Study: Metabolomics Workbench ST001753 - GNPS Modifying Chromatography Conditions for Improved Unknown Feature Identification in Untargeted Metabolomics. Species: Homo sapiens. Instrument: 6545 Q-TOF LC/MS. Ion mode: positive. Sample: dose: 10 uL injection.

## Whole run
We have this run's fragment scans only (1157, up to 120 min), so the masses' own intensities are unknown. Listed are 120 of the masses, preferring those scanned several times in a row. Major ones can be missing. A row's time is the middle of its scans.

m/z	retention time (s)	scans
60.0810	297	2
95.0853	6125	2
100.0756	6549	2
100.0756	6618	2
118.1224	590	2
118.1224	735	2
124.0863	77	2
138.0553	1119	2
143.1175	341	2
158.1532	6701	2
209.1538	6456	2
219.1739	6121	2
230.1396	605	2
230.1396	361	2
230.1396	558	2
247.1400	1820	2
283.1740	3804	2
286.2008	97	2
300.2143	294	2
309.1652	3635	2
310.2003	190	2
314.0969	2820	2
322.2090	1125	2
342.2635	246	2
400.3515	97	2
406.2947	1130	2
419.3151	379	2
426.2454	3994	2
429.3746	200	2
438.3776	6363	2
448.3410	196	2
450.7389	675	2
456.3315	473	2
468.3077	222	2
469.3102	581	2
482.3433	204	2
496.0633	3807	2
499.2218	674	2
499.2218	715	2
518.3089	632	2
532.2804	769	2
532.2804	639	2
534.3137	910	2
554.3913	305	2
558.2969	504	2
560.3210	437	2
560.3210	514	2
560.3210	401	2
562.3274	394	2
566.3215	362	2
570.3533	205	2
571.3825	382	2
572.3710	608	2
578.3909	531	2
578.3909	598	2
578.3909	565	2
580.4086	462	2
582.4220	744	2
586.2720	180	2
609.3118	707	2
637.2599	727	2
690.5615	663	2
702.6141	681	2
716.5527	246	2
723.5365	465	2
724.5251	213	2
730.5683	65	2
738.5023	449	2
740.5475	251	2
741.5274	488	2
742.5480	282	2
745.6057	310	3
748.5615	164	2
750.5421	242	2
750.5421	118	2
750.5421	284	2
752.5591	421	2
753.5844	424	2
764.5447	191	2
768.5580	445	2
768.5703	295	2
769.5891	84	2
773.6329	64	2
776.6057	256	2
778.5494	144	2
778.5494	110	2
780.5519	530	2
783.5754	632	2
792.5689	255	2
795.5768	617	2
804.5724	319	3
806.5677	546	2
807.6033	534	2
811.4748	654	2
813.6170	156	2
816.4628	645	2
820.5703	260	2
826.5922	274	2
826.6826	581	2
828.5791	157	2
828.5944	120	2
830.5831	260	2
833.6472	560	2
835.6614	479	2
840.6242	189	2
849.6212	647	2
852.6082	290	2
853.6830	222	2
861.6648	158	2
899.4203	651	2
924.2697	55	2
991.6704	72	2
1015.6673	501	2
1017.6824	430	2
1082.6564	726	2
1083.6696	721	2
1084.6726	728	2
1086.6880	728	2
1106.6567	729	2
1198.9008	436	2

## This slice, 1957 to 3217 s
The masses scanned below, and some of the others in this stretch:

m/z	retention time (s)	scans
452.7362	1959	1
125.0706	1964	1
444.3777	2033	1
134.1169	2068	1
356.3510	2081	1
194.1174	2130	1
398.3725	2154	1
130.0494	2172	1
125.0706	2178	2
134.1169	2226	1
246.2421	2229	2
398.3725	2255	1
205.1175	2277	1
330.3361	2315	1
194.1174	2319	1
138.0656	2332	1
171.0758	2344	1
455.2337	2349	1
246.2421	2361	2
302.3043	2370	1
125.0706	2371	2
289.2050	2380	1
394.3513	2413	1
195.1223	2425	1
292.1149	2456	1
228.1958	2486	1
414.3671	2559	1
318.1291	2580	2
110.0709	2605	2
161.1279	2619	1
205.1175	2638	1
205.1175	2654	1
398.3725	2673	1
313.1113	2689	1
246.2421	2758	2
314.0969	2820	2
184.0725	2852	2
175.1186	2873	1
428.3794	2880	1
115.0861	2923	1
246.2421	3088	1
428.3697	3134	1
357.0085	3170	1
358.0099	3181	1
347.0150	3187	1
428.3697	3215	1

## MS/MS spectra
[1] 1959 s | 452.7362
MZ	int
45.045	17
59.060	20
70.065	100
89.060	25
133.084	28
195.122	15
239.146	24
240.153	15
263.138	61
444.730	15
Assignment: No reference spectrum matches. No formula scored well. Low-mass fragments fit 89.060 C4H9O2+, 70.065 C4H8N+, 59.060 C2H7N2+. Commonly read as 89.060 (polyethylene glycol unit), 70.065 (proline immonium), though other structures fit.

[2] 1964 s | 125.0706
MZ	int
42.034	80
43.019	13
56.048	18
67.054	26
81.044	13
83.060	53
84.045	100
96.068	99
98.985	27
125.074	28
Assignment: Ion formula C6H9N2O+; adduct and structure open.
Assigned peaks: m/z 42.034 C2H4N+ (C4H5NO lost); m/z 56.048 C3H6N+ (C3H3NO lost); m/z 67.054 C5H7+ (CH2N2O lost); m/z 81.044 C4H5N2+ (C2H4O lost); m/z 83.060 C4H7N2+ (C2H2O lost)

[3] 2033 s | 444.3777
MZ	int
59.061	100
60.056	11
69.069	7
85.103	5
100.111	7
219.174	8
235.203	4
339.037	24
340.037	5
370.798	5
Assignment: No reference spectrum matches. Formula candidates: C24H50N3O4+ 0.18. Low-mass fragments fit 100.111 C6H14N+, 69.069 C5H9+, 59.061 C2H7N2+.

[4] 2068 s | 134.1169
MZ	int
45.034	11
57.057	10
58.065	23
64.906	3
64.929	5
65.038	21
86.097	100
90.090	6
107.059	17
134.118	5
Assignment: Likely formula C6H15NO2 ([M+H]+, ion C6H16NO2+).
Assigned peaks: m/z 45.034 C2H5O+ (C4H11NO lost); m/z 58.065 C3H8N+ (C3H8O2 lost); m/z 65.038 C5H5+; m/z 86.097 C5H12N+ (CH4O2 lost); m/z 134.118 C6H16NO2+ (precursor)

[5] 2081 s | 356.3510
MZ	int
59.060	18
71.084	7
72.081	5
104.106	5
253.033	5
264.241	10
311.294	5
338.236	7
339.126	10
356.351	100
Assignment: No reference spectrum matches. No formula scored well. Neutral losses: C2H7N to 311.294. Low-mass fragments fit 72.081 C4H10N+, 59.060 C2H7N2+.

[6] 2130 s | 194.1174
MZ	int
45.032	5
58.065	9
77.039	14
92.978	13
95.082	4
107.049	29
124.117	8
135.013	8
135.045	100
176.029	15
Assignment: Ion formula C11H16NO2+; adduct and structure open.
Assigned peaks: m/z 45.032 C2H5O+ (C9H11NO lost); m/z 58.065 C3H8N+ (C8H8O2 lost); m/z 77.039 C6H5+ (C5H11NO2 lost); m/z 107.049 C7H7O+ (C4H9NO lost); m/z 135.045 C8H7O2+ (C3H9N lost)

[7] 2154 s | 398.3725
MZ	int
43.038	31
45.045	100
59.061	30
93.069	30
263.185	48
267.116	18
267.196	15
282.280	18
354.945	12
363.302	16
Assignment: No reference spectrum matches. No formula scored well. Low-mass fragments fit 93.069 C7H9+.

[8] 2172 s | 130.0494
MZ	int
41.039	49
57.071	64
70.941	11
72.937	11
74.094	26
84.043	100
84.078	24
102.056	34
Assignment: Likely formula C5H7NO3 ([M+H]+, ion C5H8NO3+).

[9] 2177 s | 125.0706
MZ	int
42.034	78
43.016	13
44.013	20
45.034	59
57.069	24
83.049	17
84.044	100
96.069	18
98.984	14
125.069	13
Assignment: Ion formula probably C6H9N2O+. This scan alone may not settle the call.
Assigned peaks: m/z 42.034 C2H4N+ (C4H5NO lost); m/z 44.013 CH2NO+ (C5H7N lost); m/z 45.034 C2H5O+ (C4H4N2 lost); m/z 57.069 C4H9+ (C2N2O lost); m/z 83.049 C5H7O+ (CH2N2 lost); m/z 84.044 C4H6NO+ (C2H3N lost)

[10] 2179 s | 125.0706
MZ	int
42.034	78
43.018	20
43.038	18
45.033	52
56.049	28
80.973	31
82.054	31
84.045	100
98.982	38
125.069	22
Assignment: Ion formula probably C6H9N2O+.
Assigned peaks: m/z 42.034 C2H4N+ (C4H5NO lost); m/z 43.018 C2H3O+ (C4H6N2 lost); m/z 45.033 C2H5O+ (C4H4N2 lost); m/z 56.049 C3H6N+ (C3H3NO lost); m/z 84.045 C4H6NO+ (C2H3N lost)

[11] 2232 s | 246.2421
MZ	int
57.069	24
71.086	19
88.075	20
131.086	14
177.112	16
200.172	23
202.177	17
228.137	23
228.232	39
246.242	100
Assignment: Ion formula C14H32NO2+; adduct and structure open.

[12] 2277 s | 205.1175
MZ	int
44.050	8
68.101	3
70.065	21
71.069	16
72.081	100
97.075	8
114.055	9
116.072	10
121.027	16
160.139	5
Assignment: Ion formula probably C8H17N2O4+. This spectrum alone may not be enough to confirm it.
Assigned peaks: m/z 44.050 C2H6N+ (C6H11NO4 lost); m/z 70.065 C4H8N+ (C4H9NO4 lost); m/z 72.081 C4H10N+ (C4H7NO4 lost); m/z 114.055 C5H8NO2+ (C3H9NO2 lost)

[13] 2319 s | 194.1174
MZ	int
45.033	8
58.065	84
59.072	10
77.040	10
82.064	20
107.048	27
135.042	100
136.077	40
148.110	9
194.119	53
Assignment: Ion formula probably C11H16NO2+. This spectrum alone may not be enough to confirm it.

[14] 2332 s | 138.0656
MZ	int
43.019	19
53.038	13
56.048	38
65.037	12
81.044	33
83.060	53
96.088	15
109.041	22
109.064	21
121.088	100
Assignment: Ion formula C6H8N3O+; adduct and structure open.

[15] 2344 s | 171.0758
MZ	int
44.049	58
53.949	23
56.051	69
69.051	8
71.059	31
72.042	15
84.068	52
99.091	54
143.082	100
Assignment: Ion formula probably C7H11N2O3+.

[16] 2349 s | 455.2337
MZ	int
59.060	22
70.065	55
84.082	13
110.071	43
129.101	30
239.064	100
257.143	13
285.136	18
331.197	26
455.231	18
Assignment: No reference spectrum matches. No formula scored well. Low-mass fragments fit 110.071 C5H8N3+, 70.065 C4H8N+, 59.060 C2H7N2+. Commonly read as 110.071 (histidine immonium), 70.065 (proline immonium), though other structures fit.

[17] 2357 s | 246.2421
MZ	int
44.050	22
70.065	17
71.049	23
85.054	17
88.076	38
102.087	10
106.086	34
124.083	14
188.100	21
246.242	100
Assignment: Ion formula C14H32NO2+; adduct and structure open.
Assigned peaks: m/z 44.050 C2H6N+; m/z 70.065 C4H8N+; m/z 71.049 C4H7O+; m/z 88.076 C4H10NO+ (C10H22O lost); m/z 106.086 C4H12NO2+ (C10H20 lost); m/z 246.242 C14H32NO2+ (precursor)

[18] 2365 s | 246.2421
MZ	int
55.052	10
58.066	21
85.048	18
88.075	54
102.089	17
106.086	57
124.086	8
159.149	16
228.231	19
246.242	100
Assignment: Ion formula C14H32NO2+; adduct and structure open. This scan alone may not settle the call.
Assigned peaks: m/z 88.075 C4H10NO+ (C10H22O lost); m/z 106.086 C4H12NO2+ (C10H20 lost); m/z 228.231 C14H30NO+ (H2O lost); m/z 246.242 C14H32NO2+ (precursor)

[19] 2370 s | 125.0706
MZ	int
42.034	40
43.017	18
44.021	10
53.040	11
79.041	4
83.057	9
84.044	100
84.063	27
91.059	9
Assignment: Ion formula probably C6H9N2O+. This spectrum alone may not be enough to confirm it.
Assigned peaks: m/z 42.034 C2H4N+ (C4H5NO lost); m/z 84.044 C4H6NO+ (C2H3N lost)

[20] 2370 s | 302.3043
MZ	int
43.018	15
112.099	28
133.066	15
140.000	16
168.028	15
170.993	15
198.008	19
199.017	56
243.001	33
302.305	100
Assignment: Ion formula probably C18H40NO2+. Some main peaks are unassigned, so the spectrum may be mixed.

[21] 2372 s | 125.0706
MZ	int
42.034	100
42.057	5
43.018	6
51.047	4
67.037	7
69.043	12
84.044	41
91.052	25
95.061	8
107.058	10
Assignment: Ion formula probably C6H9N2O+. This spectrum alone may not be enough to confirm it.
Assigned peaks: m/z 42.034 C2H4N+ (C4H5NO lost); m/z 43.018 C2H3O+ (C4H6N2 lost); m/z 84.044 C4H6NO+ (C2H3N lost); m/z 95.061 C5H7N2+ (CH2O lost)

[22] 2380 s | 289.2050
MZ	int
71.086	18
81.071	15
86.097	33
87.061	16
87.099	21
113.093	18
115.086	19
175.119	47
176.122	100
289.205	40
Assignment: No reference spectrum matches. No formula scored well. Low-mass fragments fit 115.086 C5H11N2O+, 86.097 C5H12N+. Commonly read as 86.097 (leucine or isoleucine immonium), though other structures fit.

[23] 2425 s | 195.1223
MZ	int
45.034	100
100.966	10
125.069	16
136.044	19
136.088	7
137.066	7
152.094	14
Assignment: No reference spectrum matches. Formula candidates: C8H19O5+ 0.31. Low-mass fragments fit 45.034 C2H5O+.

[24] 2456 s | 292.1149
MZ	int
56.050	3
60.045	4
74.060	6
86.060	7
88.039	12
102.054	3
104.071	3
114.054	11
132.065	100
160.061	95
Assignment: [M+H]+ of C10H17N3O7; best candidate, uncertain: NC(=O)CN(CCN(CC(=O)O)CC(=O)O)CC(=O)O. Class: Carboxylic acids and derivatives.
Structure candidates for C10H17N3O7 [M+H]+, most likely first: NC(=O)CN(CCN(CC(=O)O)CC(=O)O)CC(=O)O (69%); something else (31%)
Assigned peaks: m/z 60.045 C2H6NO+; m/z 74.060 C3H8NO+; m/z 86.060 C4H8NO+; m/z 88.039 C3H6NO2+; m/z 114.054 C5H8NO2+ (C5H10N2O5 lost); m/z 132.065 C5H10NO3+ (C5H8N2O4 lost); m/z 160.061 C6H10NO4+ (C4H8N2O3 lost)

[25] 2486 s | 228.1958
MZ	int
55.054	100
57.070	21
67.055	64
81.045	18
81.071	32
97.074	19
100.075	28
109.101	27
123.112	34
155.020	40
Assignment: Ion formula C13H26NO2+; adduct and structure open.
Assigned peaks: m/z 55.054 C4H7+ (C9H19NO2 lost); m/z 57.070 C4H9+ (C9H17NO2 lost); m/z 67.055 C5H7+ (C8H19NO2 lost); m/z 100.075 C5H10NO+ (C8H16O lost); m/z 109.101 C8H13+ (C5H13NO2 lost)

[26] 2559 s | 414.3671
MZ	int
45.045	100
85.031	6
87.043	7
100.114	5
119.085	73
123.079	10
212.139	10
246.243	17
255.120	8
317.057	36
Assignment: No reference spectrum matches. No formula scored well. Low-mass fragments fit 119.085 C9H11+, 87.043 C4H7O2+.

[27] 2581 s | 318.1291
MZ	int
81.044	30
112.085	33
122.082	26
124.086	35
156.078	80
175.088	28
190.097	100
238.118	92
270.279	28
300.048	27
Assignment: Ion formula probably C12H20N3O7+.
Assigned peaks: m/z 81.044 C4H5N2+; m/z 122.082 C4H12NO3+ (C8H8N2O4 lost); m/z 124.086 C6H10N3+ (C6H10O7 lost); m/z 190.097 C10H12N3O+; m/z 238.118 C11H16N3O3+ (CH4O4 lost)

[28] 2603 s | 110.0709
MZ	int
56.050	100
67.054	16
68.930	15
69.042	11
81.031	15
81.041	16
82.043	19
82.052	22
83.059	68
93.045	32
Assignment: Likely formula C5H7N3 ([M+H]+, ion C5H8N3+).
Structure candidates for C5H7N3 [M+H]+, most likely first: 2-(1H-imidazol-5-yl)ethenamine, NC=Cc1cnc[nH]1 (6%); 3,4-diaminopyridine, N=c1cc[nH]cc1N (4%); something else (90%)
Assigned peaks: m/z 56.050 C3H6N+ (C2H2N2 lost); m/z 81.031 C3H3N3+•; m/z 83.059 C4H7N2+ (HCN lost); m/z 93.045 C5H5N2+ (NH3 lost)

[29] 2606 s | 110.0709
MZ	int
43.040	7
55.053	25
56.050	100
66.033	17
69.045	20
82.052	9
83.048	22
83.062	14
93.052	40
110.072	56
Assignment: Likely formula C5H7N3 ([M+H]+, ion C5H8N3+). This scan alone may not settle the call.
Structure candidates for C5H7N3 [M+H]+, most likely first: 2-(1H-imidazol-5-yl)ethenamine, NC=Cc1cnc[nH]1 (6%); 3,4-diaminopyridine, N=c1cc[nH]cc1N (4%); something else (90%)
Assigned peaks: m/z 56.050 C3H6N+ (C2H2N2 lost); m/z 69.045 C3H5N2+ (C2H3N lost)

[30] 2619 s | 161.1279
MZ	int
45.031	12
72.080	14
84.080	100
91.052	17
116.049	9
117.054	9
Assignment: Ion formula C7H17N2O2+; adduct and structure open.
Assigned peaks: m/z 72.080 C4H10N+ (C3H7NO2 lost); m/z 84.080 C5H10N+ (C2H7NO2 lost)

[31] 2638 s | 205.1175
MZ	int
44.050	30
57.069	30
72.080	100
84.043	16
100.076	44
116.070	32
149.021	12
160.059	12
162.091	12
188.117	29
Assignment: Ion formula probably C8H17N2O4+. Class: Carboxylic acids and derivatives.
Assigned peaks: m/z 44.050 C2H6N+ (C6H11NO4 lost); m/z 57.069 C4H9+ (C4H8N2O4 lost); m/z 72.080 C4H10N+ (C4H7NO4 lost); m/z 100.076 C5H10NO+ (C3H7NO3 lost); m/z 116.070 C5H10NO2+ (C3H7NO2 lost); m/z 160.059 C6H10NO4+ (C2H7N lost)

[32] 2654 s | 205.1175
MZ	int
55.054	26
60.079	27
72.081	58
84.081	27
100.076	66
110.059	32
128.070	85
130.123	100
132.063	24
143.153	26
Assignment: Ion formula C8H17N2O4+; adduct and structure open.
Assigned peaks: m/z 55.054 C4H7+ (C4H10N2O4 lost); m/z 72.081 C4H10N+ (C4H7NO4 lost); m/z 84.081 C5H10N+ (C3H7NO4 lost); m/z 100.076 C5H10NO+ (C3H7NO3 lost); m/z 110.059 C6H8NO+; m/z 128.070 C6H10NO2+ (C2H7NO2 lost); m/z 130.123 C7H16NO+ (CHNO3 lost)

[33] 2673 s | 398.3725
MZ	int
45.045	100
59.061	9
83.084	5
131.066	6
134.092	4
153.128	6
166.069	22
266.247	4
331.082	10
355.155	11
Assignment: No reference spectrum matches. Formula candidates: C23H48N3O2+ 0.17.

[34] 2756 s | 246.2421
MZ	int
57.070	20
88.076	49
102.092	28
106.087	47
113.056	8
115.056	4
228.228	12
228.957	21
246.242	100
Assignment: Ion formula C14H32NO2+; adduct and structure open.
Assigned peaks: m/z 57.070 C4H9+ (C10H23NO2 lost); m/z 246.242 C14H32NO2+ (precursor)

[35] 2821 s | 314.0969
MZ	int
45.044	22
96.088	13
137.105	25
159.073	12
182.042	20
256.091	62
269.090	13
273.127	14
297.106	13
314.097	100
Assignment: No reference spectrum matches. No formula scored well.

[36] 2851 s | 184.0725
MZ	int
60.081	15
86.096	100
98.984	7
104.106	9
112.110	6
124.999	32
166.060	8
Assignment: Ion formula C5H15NO4P+; adduct and structure open.
Assigned peaks: m/z 60.081 C3H10N+ (C2H5O4P lost); m/z 86.096 C5H12N+ (H3PO4 lost); m/z 98.984 H4O4P+ (C5H11N lost); m/z 104.106 C5H14NO+ (HPO3 lost); m/z 124.999 C2H6O4P+ (C3H9N lost)

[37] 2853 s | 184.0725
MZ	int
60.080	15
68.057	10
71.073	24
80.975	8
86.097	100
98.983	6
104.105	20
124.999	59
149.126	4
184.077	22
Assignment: Ion formula C5H15NO4P+; adduct and structure open.
Assigned peaks: m/z 60.080 C3H10N+ (C2H5O4P lost); m/z 86.097 C5H12N+ (H3PO4 lost); m/z 98.983 H4O4P+ (C5H11N lost); m/z 124.999 C2H6O4P+ (C3H9N lost)

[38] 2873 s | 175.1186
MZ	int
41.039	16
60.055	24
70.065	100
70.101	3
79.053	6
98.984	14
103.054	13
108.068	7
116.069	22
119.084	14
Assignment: Likely Arginine, NC(N)=NCCCC(N)C(=O)O (C6H14N4O2, [M+H]+). Class: Carboxylic acids and derivatives.
Structure candidates for C6H14N4O2 [M+H]+, most likely first: Arginine, NC(N)=NCCCC(N)C(=O)O (85%); something else (15%)
Assigned peaks: m/z 41.039 C3H5+ (C3H10N4O2 lost); m/z 70.065 C4H8N+ (C2H7N3O2 lost)

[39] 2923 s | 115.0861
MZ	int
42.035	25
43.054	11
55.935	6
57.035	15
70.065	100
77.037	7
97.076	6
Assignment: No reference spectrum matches. Formula candidates: C5H11N2O+ 0.77. The first would be C5H10N2O as [M+H]+. If C5H11N2O+: assigned product ions: 97.076 C5H9N2+, 70.065 C4H8N+, 43.054 C3H7+. Neutral losses: CH3NO to 70.065.

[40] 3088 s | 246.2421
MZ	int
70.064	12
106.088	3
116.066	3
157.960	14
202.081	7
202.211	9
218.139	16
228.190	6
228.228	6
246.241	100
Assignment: Ion formula probably C14H32NO2+.

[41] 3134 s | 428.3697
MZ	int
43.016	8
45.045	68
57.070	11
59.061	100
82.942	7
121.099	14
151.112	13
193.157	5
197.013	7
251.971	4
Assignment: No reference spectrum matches. No formula scored well. Low-mass fragments fit 151.112 C10H15O+, 57.070 C4H9+.

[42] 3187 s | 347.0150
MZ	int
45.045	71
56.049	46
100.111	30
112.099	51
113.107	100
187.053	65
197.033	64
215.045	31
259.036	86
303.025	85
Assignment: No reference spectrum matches. No formula scored well. Neutral losses: CO2 to 303.025. Low-mass fragments fit 113.107 C6H13N2+, 100.111 C6H14N+, 56.049 C3H6N+.

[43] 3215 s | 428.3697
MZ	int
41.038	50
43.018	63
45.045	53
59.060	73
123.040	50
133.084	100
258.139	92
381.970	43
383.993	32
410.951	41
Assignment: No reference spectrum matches. No formula scored well. Low-mass fragments fit 59.060 C2H7N2+, 43.018 C2H3O+, 41.038 C3H5+.

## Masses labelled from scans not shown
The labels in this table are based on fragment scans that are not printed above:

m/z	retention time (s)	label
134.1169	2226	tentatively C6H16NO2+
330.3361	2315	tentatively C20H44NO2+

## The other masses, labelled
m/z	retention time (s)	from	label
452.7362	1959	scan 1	unknown
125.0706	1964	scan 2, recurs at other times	C6H9N2O+ (perhaps background, or a peak's tail)
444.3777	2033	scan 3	unknown
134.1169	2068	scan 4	probably C6H15NO2 [M+H]+
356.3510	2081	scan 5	unknown
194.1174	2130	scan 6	C11H16NO2+
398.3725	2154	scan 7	unknown
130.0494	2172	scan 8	probably C5H7NO3 [M+H]+
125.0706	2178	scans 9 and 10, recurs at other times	tentatively C6H9N2O+ (perhaps background, or a peak's tail)
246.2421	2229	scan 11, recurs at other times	probably C14H32NO2+ (perhaps background, or a peak's tail)
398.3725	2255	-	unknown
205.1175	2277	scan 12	tentatively C8H17N2O4+
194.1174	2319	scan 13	tentatively C11H16NO2+
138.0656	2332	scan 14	probably C6H8N3O+
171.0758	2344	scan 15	tentatively C7H11N2O3+
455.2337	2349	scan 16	unknown
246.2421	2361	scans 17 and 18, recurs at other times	C14H32NO2+ (perhaps background, or a peak's tail)
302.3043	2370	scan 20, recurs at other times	tentatively C18H40NO2+ (the spectrum may be mixed) (perhaps background, or a peak's tail)
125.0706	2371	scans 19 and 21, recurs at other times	tentatively C6H9N2O+ (perhaps background, or a peak's tail)
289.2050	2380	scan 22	unknown
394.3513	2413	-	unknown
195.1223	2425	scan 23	unknown
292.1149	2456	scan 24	tentatively NC(=O)CN(CCN(CC(=O)O)CC(=O)O)CC(=O)O, C10H17N3O7 [M+H]+, usually a lab contaminant
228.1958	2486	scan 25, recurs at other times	C13H26NO2+ (perhaps background, or a peak's tail)
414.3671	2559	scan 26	unknown
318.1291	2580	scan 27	tentatively C12H20N3O7+
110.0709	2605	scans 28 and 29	probably C5H7N3 [M+H]+
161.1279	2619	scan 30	C7H17N2O2+
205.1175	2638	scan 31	tentatively C8H17N2O4+
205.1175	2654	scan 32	C8H17N2O4+
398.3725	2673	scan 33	unknown
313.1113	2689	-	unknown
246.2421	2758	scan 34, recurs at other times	C14H32NO2+ (perhaps background, or a peak's tail)
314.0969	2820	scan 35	unknown
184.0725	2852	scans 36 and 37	C5H15NO4P+
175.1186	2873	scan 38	likely Arginine, C6H14N4O2 [M+H]+
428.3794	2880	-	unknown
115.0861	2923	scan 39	unknown
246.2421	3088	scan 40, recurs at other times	tentatively C14H32NO2+ (perhaps background, or a peak's tail)
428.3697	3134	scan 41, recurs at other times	unknown (perhaps background, or a peak's tail)
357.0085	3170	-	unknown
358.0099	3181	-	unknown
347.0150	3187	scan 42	unknown
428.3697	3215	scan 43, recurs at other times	unknown (perhaps background, or a peak's tail)